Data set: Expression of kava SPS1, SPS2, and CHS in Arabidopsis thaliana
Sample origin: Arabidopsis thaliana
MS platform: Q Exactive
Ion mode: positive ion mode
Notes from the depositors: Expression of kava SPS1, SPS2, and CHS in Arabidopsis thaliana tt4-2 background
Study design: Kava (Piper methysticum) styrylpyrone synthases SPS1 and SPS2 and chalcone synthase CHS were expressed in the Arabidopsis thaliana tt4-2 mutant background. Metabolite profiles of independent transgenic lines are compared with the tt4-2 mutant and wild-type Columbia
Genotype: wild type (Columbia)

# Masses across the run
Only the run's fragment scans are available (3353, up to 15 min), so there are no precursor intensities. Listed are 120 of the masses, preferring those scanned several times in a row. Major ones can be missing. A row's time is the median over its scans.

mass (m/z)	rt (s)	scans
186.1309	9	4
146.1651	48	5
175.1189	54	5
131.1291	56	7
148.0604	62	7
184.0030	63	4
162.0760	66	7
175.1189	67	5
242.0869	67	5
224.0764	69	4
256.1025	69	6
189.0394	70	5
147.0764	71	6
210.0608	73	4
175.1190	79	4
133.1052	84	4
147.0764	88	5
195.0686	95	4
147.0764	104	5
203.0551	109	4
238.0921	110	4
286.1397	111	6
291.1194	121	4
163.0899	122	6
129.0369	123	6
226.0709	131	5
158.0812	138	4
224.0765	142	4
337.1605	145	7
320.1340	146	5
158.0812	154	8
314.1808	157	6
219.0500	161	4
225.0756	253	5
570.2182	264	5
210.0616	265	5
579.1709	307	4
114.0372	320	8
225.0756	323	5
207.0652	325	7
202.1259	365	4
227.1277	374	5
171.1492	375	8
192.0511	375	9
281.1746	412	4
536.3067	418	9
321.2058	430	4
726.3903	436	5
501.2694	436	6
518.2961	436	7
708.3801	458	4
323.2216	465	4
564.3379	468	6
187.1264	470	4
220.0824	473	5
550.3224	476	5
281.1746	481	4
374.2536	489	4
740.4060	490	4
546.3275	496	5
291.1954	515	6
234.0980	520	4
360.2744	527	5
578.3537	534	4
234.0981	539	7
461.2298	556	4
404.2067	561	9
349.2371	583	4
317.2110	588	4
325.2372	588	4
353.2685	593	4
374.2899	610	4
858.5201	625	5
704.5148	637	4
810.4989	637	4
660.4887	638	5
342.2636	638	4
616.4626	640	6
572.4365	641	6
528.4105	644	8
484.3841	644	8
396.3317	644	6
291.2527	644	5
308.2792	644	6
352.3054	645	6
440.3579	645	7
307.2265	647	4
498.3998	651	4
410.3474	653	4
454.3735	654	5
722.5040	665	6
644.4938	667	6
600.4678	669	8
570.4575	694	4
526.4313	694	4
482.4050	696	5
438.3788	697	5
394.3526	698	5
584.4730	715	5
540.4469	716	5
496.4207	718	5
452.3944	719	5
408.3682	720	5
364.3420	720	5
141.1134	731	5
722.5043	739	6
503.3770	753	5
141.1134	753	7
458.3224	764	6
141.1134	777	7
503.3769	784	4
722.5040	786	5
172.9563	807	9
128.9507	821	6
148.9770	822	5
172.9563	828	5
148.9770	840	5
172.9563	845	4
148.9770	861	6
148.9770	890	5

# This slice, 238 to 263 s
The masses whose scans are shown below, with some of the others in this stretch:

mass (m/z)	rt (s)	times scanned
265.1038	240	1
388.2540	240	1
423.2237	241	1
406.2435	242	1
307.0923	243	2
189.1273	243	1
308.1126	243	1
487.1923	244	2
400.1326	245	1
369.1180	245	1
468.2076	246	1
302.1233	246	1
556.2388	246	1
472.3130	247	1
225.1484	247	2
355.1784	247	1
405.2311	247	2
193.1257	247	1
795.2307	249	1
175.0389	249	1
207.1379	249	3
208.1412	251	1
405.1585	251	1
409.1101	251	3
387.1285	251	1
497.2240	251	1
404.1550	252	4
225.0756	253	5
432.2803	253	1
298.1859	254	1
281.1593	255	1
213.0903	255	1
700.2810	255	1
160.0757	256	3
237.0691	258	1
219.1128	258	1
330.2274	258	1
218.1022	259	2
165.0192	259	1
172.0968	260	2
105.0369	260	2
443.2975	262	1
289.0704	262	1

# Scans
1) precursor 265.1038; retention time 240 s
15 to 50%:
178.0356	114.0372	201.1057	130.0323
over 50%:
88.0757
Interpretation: Ion C10H21N2O2S2+, likely [M+H]+ of C10H20N2O2S2; structure open. Class: Oxazinanes.
Peak assignments:
88.0757 C4H10NO+
114.0372 C5H8NS+
130.0323 C5H8NOS+
178.0356 C6H12NOS2+ loss of C4H9NO
201.1057 C9H17N2OS+ loss of CH4OS
Ranked candidates for C10H20N2O2S2 [M+H]+:
N-(4-methylsulfinylbutyl)morpholine-4-carbothioamide, CS(=O)CCCCNC(=S)N1CCOCC1 19%
something else 81%

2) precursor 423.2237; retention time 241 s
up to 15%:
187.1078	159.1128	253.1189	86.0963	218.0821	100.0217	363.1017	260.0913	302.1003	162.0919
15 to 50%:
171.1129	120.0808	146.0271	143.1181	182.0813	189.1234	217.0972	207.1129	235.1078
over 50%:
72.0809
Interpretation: Ion C20H31N4O6+, likely [M+H]+ of C20H30N4O6; structure open. Class: Polypeptides.
Peak assignments:
72.0809 C4H10N+
86.0963 C5H12N+
120.0808 C8H10N+
143.1181 C7H15N2O+
159.1128 C7H15N2O2+
162.0919 C10H12NO+
171.1129 C8H15N2O2+
182.0813 C9H12NO3+
187.1078 C8H15N2O3+
189.1234 C8H17N2O3+
207.1129 C11H15N2O2+
217.0972 C12H13N2O2+
218.0821 C12H12NO3+
235.1078 C12H15N2O3+
253.1189 C12H17N2O4+
260.0913 C14H14NO4+

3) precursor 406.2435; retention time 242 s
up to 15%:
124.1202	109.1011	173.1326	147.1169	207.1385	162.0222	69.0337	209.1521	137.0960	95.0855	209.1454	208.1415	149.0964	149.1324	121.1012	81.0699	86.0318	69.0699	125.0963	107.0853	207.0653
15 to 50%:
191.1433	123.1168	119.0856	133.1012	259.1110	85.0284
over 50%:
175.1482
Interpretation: Ion C19H36NO8+, likely [M+NH4]+ of C19H32O8; structure open.
Peak assignments:
69.0337 C4H5O+
69.0699 C5H9+
81.0699 C6H9+
85.0284 C4H5O2+
95.0855 C7H11+
107.0853 C8H11+
109.1011 C8H13+
119.0856 C9H11+
121.1012 C9H13+
123.1168 C9H15+
125.0963 C8H13O+
133.1012 C10H13+
137.0960 C9H13O+
147.1169 C11H15+
149.0964 C10H13O+
149.1324 C11H17+
173.1326 C13H17+
175.1482 C13H19+
191.1433 C13H19O+
207.0653 C11H11O4+
207.1385 C13H19O2+

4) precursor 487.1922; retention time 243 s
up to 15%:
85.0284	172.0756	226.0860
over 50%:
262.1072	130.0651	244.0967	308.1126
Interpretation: The ion is C21H31N2O11+.
Peak assignments:
85.0284 C4H5O2+
130.0651 C9H8N+
172.0756 C11H10NO+
226.0860 C14H12NO2+
244.0967 C14H14NO3+
262.1072 C14H16NO4+
308.1126 C15H18NO6+

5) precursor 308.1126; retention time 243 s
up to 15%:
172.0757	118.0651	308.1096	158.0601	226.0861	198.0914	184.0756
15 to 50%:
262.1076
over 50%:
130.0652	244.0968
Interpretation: The ion is C15H18NO6+.
Peak assignments:
118.0651 C8H8N+
130.0652 C9H8N+
158.0601 C10H8NO+
172.0757 C11H10NO+
184.0756 C12H10NO+
198.0914 C13H12NO+
226.0861 C14H12NO2+
244.0968 C14H14NO3+ loss of CH2O2 + H2O
262.1076 C14H16NO4+ loss of CH2O2
308.1096 C15H18NO6+ (precursor)

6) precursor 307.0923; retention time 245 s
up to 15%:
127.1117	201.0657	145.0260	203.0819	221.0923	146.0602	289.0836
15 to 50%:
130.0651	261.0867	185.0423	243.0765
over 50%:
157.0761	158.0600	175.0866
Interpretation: Ion C14H15N2O6+, likely [M+H]+ of C14H14N2O6; structure open.
Peak assignments:
130.0651 C9H8N+
146.0602 C9H8NO+
157.0761 C10H9N2+
158.0600 C10H8NO+
175.0866 C10H11N2O+
201.0657 C11H9N2O2+
203.0819 C11H11N2O2+
221.0923 C11H13N2O3+ loss of C3H2O3
243.0765 C13H11N2O3+ loss of CH2O2 + H2O
261.0867 C13H13N2O4+ loss of CH2O2

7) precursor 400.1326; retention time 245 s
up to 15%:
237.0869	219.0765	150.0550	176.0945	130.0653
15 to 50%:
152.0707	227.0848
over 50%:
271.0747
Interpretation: C20H22N3O4S+ fits the precursor's mass; [M+H]+ of C20H21N3O4S. Structure not assigned.
Peak assignments:
130.0653 C9H8N+
150.0550 C8H8NO2+
152.0707 C8H10NO2+
219.0765 C11H11N2O3+
237.0869 C11H13N2O4+

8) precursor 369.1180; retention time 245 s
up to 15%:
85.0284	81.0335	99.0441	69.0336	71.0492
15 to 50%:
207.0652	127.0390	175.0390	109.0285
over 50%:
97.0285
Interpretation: The ion is C17H21O9+. Class: Cinnamic acids and derivatives.
Peak assignments:
69.0336 C4H5O+
71.0492 C4H7O+
81.0335 C5H5O+
85.0284 C4H5O2+
97.0285 C5H5O2+
99.0441 C5H7O2+
109.0285 C6H5O2+
127.0390 C6H7O3+
175.0390 C10H7O3+
207.0652 C11H11O4+

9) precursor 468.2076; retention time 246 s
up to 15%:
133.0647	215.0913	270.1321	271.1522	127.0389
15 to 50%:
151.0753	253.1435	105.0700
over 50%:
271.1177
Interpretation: Ion C19H34NO12+, likely [M+NH4]+ of C19H30O12; structure open. Class: Prenol lipids.
Peak assignments:
105.0700 C8H9+
127.0389 C6H7O3+
133.0647 C9H9O+
151.0753 C9H11O2+
215.0913 C10H15O5+
253.1435 C14H21O4+
271.1177 C13H19O6+

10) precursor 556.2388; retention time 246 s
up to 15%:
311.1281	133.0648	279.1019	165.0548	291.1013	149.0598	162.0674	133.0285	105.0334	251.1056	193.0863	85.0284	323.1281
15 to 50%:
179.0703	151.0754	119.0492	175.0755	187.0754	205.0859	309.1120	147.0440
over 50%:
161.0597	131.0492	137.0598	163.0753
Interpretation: Tentatively COc1cc(C(OC2OC(CO)C(O)C(O)C2O)C(CO)Oc2ccc(C=CCO)cc2OC)ccc1O or a related isomer (C26H34O12, [M+NH4]+).
Peak assignments:
85.0284 C4H5O2+
105.0334 C7H5O+
119.0492 C8H7O+
131.0492 C9H7O+
133.0285 C8H5O2+
133.0648 C9H9O+
137.0598 C8H9O2+
147.0440 C9H7O2+
149.0598 C9H9O2+
151.0754 C9H11O2+
161.0597 C10H9O2+
163.0753 C10H11O2+
165.0548 C9H9O3+
175.0755 C11H11O2+
179.0703 C10H11O3+
187.0754 C12H11O2+
193.0863 C11H13O3+
205.0859 C12H13O3+
279.1019 C18H15O3+
291.1013 C19H15O3+

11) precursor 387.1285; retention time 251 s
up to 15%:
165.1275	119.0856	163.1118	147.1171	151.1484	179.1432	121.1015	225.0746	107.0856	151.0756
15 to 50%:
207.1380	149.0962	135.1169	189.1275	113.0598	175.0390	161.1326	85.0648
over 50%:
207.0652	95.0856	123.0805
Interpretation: Tentatively Sinapoylhexoside, COc1cc(C=CC(=O)OC2OC(CO)C(O)C(O)C2O)cc(OC)c1O or a related isomer (C17H22O10, [M+H]+).
Peak assignments:
85.0648 C5H9O+
95.0856 C7H11+
107.0856 C8H11+
113.0598 C6H9O2+
119.0856 C9H11+
121.1015 C9H13+
123.0805 C8H11O+
135.1169 C10H15+
147.1171 C11H15+
149.0962 C10H13O+
151.0756 C9H11O2+
151.1484 C11H19+
161.1326 C12H17+
163.1118 C11H15O+
165.1275 C11H17O+
175.0390 C10H7O3+
179.1432 C12H19O+
189.1275 C13H17O+
207.0652 C11H11O4+
207.1380 C13H19O2+

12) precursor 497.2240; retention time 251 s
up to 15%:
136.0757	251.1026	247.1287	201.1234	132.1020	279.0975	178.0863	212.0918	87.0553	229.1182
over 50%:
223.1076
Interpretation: Ion C22H33N4O9+, likely [M+H]+ of C22H32N4O9; structure open. Class: Polypeptides.
Peak assignments:
87.0553 C3H7N2O+
132.1020 C6H14NO2+
136.0757 C8H10NO+
178.0863 C10H12NO2+
201.1234 C9H17N2O3+
212.0918 C10H14NO4+
223.1076 C11H15N2O3+
229.1182 C10H17N2O4+
247.1287 C10H19N2O5+
251.1026 C12H15N2O4+
279.0975 C13H15N2O5+

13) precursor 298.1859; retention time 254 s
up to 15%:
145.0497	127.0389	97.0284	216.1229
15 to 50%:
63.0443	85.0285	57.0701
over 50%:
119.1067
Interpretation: Ion C12H28NO7+, likely [M+NH4]+ of C12H24O7; structure open. Class: Organooxygen compounds.
Peak assignments:
57.0701 C4H9+
63.0443 C2H7O2+
85.0285 C4H5O2+
97.0284 C5H5O2+
119.1067 C6H15O2+
127.0389 C6H7O3+
145.0497 C6H9O4+
216.1229 C10H18NO4+
Ranked candidates for C12H24O7 [M+NH4]+:
2-(2-butoxyethoxy)-6-(hydroxymethyl)oxane-3,4,5-triol, CCCCOCCOC1OC(CO)C(O)C(O)C1O (in silico) 19%
something else 81%

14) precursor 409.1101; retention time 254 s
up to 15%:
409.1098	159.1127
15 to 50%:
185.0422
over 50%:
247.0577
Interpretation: Appears at about the same time as scan 11, and the two masses fit one molecule, C17H22O10, as [M+H]+ there and [M+Na]+ here. Tentatively Sinapoylhexoside, COc1cc(C=CC(=O)OC2OC(CO)C(O)C(O)C2O)cc(OC)c1O or a related isomer (C17H22O10, [M+Na]+). A better scan would help confirm this.
Peak assignments:
185.0422 C6H10NaO5+
247.0577 C11H12NaO5+
409.1098 C17H22NaO10+ (precursor)
Ranked candidates for C17H22O10 [M+Na]+:
Sinapoylhexoside, COc1cc(C=CC(=O)OC2OC(CO)C(O)C(O)C2O)cc(OC)c1O 11%
Sinapic acid O-glucoside, COc1cc(C=CC(=O)O)cc(OC)c1OC1OC(CO)C(O)C(O)C1O 6%
something else 83%

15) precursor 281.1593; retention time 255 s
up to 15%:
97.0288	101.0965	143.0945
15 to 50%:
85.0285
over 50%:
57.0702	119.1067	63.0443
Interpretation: Comes out with scan 13, and together they fit one molecule, C12H24O7, as [M+NH4]+ there and [M+H]+ here. The ion is then C12H25O7+.
Peak assignments:
57.0702 C4H9+
63.0443 C2H7O2+
85.0285 C4H5O2+
97.0288 C5H5O2+
101.0965 C6H13O+
119.1067 C6H15O2+
Ranked candidates for C12H24O7 [M+H]+:
2-(2-butoxyethoxy)-6-(hydroxymethyl)oxane-3,4,5-triol, CCCCOCCOC1OC(CO)C(O)C(O)C1O (in silico) 22%
something else 78%

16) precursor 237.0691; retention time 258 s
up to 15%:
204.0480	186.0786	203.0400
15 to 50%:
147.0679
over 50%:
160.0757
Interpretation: Ion C11H13N2O2S+, likely [M+H]+ of C11H12N2O2S; structure open. Class: Indoles and derivatives.
Peak assignments:
147.0679 C9H9NO+•
160.0757 C10H10NO+ loss of CH3NOS

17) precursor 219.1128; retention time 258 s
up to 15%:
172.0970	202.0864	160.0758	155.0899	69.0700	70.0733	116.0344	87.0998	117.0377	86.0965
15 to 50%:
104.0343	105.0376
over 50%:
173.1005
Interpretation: Ion C12H15N2O2+, likely [M+H]+ of C12H14N2O2; structure open. Much of the strong signal is not assigned to this ion.

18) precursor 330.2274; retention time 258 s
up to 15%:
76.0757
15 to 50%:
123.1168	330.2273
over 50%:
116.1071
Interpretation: Ion C17H32NO5+, likely [M+H]+ of C17H31NO5; structure open. Class: Fatty Acyls.
Peak assignments:
76.0757 C3H10NO+
116.1071 C6H14NO+
123.1168 C9H15+
330.2273 C17H32NO5+ (precursor)
Ranked candidates for C17H31NO5 [M+H]+:
COCCN1C(C)(C)CC(OC(=O)CCCC(=O)O)CC1(C)C (in silico) 9%
COCCN1C(C)(C)CC(OC(=O)CCC(=O)OC)CC1(C)C (in silico) 6%
something else 85%

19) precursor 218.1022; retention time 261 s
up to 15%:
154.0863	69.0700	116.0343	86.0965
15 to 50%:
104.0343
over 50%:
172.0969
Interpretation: Ion C9H16NO5+, likely [M+H]+ of C9H15NO5; structure open. Class: Carboxylic acids and derivatives.
Peak assignments:
69.0700 C5H9+
86.0965 C5H12N+
104.0343 C3H6NO3+
116.0343 C4H6NO3+
154.0863 C8H12NO2+ loss of CH2O2 + H2O
172.0969 C8H14NO3+ loss of CH2O2
Ranked candidates for C9H15NO5 [M+H]+:
2-[(2-carboxyacetyl)amino]-3-methylpentanoic acid, CCC(C)C(NC(=O)CC(=O)O)C(=O)O (in silico) 19%
something else 81%

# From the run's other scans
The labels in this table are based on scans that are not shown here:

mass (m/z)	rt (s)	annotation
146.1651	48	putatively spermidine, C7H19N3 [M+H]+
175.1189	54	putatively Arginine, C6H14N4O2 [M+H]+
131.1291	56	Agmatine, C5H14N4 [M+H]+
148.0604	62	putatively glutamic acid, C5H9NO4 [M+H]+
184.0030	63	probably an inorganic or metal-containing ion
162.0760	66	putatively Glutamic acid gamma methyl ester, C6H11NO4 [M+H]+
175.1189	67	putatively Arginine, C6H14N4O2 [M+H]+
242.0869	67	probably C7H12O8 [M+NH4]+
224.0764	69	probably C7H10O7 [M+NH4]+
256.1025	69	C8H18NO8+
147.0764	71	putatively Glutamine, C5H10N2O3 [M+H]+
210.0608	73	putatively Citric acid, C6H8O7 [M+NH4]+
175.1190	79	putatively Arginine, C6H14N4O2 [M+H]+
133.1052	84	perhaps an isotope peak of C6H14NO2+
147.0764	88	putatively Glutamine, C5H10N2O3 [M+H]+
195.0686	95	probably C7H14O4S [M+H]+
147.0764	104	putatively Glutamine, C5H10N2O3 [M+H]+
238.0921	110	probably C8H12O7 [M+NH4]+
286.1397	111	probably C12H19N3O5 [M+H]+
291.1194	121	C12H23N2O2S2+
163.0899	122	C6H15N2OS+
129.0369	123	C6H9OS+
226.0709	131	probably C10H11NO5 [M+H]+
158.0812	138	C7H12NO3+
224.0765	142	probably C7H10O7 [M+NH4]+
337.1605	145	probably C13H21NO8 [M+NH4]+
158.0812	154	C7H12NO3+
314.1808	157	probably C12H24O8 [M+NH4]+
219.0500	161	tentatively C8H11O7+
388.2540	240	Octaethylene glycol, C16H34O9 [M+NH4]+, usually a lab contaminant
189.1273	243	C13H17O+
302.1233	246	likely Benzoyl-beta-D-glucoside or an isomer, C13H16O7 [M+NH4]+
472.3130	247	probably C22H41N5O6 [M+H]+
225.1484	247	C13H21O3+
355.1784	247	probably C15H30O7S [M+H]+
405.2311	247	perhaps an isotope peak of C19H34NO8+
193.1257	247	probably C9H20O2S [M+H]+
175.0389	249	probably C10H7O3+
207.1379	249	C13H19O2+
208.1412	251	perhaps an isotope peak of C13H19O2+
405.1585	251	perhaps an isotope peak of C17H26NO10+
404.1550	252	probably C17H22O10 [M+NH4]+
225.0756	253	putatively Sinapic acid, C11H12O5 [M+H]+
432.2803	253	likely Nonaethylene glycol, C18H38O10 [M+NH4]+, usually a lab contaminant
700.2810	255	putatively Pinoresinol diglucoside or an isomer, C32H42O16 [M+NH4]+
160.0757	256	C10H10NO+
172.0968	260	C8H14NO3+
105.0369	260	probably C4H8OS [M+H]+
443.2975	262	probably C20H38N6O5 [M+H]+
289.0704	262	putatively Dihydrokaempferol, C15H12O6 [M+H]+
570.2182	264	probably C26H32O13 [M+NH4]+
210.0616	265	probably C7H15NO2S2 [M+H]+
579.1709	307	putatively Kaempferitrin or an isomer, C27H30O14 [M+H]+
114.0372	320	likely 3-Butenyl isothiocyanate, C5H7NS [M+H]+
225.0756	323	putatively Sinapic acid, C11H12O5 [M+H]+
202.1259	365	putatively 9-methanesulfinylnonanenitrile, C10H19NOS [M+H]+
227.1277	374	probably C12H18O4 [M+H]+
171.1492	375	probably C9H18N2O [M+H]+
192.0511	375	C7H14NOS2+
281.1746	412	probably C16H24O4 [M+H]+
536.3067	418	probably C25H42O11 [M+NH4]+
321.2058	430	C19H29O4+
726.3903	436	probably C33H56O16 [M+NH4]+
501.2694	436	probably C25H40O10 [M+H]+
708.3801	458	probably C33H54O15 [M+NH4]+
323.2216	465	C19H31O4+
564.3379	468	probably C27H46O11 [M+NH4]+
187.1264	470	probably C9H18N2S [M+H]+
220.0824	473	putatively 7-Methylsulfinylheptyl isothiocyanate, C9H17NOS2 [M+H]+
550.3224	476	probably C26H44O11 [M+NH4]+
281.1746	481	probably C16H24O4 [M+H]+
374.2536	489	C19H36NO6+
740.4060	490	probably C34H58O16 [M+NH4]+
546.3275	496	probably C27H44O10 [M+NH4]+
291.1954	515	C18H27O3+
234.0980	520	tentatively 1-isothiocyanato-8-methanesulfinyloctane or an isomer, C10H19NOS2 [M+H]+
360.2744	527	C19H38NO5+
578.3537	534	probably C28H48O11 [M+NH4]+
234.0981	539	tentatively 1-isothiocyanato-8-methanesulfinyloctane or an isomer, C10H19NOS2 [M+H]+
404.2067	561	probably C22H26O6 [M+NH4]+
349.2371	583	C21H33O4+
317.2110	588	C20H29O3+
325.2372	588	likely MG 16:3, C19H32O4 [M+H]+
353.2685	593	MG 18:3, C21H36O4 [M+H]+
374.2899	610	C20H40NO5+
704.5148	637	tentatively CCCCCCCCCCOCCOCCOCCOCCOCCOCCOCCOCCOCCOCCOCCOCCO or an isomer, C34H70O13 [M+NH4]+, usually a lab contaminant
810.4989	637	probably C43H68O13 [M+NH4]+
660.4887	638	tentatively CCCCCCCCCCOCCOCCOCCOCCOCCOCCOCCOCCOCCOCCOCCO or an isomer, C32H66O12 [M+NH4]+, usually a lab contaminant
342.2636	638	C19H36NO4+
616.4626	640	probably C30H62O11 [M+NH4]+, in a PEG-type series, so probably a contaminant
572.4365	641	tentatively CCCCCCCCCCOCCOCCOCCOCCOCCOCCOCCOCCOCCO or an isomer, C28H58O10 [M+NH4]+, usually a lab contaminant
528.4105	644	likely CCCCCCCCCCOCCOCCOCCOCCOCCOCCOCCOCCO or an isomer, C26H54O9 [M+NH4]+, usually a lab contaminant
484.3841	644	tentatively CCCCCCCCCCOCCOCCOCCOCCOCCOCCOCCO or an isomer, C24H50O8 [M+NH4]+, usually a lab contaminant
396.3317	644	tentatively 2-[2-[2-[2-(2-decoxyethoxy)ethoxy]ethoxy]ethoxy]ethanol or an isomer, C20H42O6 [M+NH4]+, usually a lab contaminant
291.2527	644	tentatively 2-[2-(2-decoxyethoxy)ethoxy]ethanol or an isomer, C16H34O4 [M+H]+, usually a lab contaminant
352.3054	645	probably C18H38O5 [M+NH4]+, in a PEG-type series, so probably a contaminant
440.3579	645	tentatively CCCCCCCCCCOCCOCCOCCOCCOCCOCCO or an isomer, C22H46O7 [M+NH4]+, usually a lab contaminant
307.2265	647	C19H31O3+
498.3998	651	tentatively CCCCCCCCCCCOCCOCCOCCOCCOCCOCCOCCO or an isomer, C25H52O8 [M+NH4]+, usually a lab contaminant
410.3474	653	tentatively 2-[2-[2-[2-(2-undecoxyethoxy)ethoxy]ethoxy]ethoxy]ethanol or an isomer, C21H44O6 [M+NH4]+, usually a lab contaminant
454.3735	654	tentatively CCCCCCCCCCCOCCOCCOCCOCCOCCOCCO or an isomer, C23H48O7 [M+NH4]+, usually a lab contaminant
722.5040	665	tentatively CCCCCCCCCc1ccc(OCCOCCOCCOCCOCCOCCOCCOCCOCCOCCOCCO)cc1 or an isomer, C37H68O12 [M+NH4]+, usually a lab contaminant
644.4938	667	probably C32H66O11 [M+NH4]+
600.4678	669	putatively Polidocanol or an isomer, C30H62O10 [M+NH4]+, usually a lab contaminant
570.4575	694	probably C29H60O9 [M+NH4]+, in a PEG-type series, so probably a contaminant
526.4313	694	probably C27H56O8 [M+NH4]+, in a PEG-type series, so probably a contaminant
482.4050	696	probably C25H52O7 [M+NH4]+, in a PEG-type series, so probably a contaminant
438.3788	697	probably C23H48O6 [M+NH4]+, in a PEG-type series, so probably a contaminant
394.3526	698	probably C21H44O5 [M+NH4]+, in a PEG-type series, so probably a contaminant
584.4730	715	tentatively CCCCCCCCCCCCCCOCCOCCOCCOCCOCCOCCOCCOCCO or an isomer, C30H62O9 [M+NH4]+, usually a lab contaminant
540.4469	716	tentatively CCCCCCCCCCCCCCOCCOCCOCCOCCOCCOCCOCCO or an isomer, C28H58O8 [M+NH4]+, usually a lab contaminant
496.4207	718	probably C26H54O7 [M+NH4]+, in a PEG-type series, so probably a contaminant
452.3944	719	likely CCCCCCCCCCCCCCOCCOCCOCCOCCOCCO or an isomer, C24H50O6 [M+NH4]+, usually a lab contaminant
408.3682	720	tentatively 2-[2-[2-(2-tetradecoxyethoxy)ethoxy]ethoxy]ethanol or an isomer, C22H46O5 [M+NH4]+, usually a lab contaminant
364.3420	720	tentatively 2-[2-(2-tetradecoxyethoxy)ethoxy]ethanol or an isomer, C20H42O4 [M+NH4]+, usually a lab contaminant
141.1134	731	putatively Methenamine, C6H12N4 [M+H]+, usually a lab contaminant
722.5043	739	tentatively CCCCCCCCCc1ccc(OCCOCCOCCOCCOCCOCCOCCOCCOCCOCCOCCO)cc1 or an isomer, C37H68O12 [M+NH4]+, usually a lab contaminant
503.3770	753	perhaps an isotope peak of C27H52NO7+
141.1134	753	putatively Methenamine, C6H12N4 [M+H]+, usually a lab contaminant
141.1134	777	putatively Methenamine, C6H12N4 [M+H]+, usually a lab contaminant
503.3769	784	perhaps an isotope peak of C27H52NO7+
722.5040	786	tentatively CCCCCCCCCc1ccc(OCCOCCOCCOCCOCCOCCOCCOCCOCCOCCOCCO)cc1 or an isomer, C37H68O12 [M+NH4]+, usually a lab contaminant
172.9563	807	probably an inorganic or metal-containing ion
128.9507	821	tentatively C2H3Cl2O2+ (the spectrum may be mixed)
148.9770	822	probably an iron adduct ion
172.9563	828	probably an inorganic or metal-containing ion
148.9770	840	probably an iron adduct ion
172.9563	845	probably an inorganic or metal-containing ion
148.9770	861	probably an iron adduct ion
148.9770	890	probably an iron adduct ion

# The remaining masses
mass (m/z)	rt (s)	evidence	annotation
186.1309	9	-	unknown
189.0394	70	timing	probably [M+H-2H2O]+ of the molecule that gives 242.0869 (C7H12O8)
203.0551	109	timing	probably [M+H-H2O]+ of the molecule that gives 238.0921 (C8H12O7)
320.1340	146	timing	probably [M+H]+ of the molecule that gives 337.1605 (C13H21NO8)
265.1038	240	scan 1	probably C10H20N2O2S2 [M+H]+
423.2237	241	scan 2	probably C20H30N4O6 [M+H]+
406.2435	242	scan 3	probably C19H32O8 [M+NH4]+
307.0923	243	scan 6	probably C14H14N2O6 [M+H]+
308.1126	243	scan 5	C15H18NO6+
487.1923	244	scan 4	C21H31N2O11+
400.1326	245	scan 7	probably C20H21N3O4S [M+H]+
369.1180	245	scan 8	C17H21O9+
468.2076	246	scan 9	probably C19H30O12 [M+NH4]+
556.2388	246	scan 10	tentatively COc1cc(C(OC2OC(CO)C(O)C(O)C2O)C(CO)Oc2ccc(C=CCO)cc2OC)ccc1O or an isomer, C26H34O12 [M+NH4]+
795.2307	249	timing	probably [2M+Na]+ of the molecule that gives 387.1285 (tentatively Sinapoylhexoside or an isomer)
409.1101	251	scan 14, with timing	probably [M+Na]+ of the molecule that gives 387.1285 (tentatively Sinapoylhexoside or an isomer)
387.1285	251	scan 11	tentatively Sinapoylhexoside or an isomer, C17H22O10 [M+H]+
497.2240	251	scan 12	probably C22H32N4O9 [M+H]+
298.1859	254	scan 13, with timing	probably [M+NH4]+ of the molecule that gives 281.1593 (C12H24O7)
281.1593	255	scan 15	probably C12H24O7 [M+H]+
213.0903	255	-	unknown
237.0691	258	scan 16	probably C11H12N2O2S [M+H]+
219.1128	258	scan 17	probably C12H14N2O2 [M+H]+ (the spectrum may be mixed)
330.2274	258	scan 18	probably C17H31NO5 [M+H]+
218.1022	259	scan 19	probably C9H15NO5 [M+H]+
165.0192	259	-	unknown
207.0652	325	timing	probably [M+H-H2O]+ of the molecule that gives 225.0756 (putatively Sinapic acid)
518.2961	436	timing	probably [M+NH4]+ of the molecule that gives 501.2694 (C25H40O10)
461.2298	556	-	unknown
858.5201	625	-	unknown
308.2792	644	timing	probably [M+NH4]+ of the molecule that gives 291.2527 (tentatively 2-[2-(2-decoxyethoxy)ethoxy]ethanol or an isomer), usually a lab contaminant
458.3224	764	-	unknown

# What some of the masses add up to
- At 67 s, 2 masses probably come from one molecule, C7H12O8: 242.0869 [M+NH4]+ and 189.0394 [M+H-2H2O]+.
- At 110 s, 2 masses probably come from one molecule, C8H12O7: 238.0921 [M+NH4]+ and 203.0551 [M+H-H2O]+.
- At 145 s, 2 masses probably come from one molecule, C13H21NO8: 337.1605 [M+NH4]+ and 320.1340 [M+H]+.
- At 251 s, 3 masses probably come from one molecule, tentatively Sinapoylhexoside or an isomer (C17H22O10): 387.1285 [M+H]+, 409.1101 [M+Na]+ and 795.2307 [2M+Na]+.
- At 255 s, 2 masses probably come from one molecule, C12H24O7: 281.1593 [M+H]+ and 298.1859 [M+NH4]+.
- At 323 s, 2 masses probably come from one molecule, putatively Sinapic acid (C11H12O5): 225.0756 [M+H]+ and 207.0652 [M+H-H2O]+.
- At 436 s, 2 masses probably come from one molecule, C25H40O10: 501.2694 [M+H]+ and 518.2961 [M+NH4]+.
- At 644 s, 2 masses probably come from one molecule, tentatively 2-[2-(2-decoxyethoxy)ethoxy]ethanol or an isomer (C16H34O4), usually a lab contaminant: 291.2527 [M+H]+ and 308.2792 [M+NH4]+.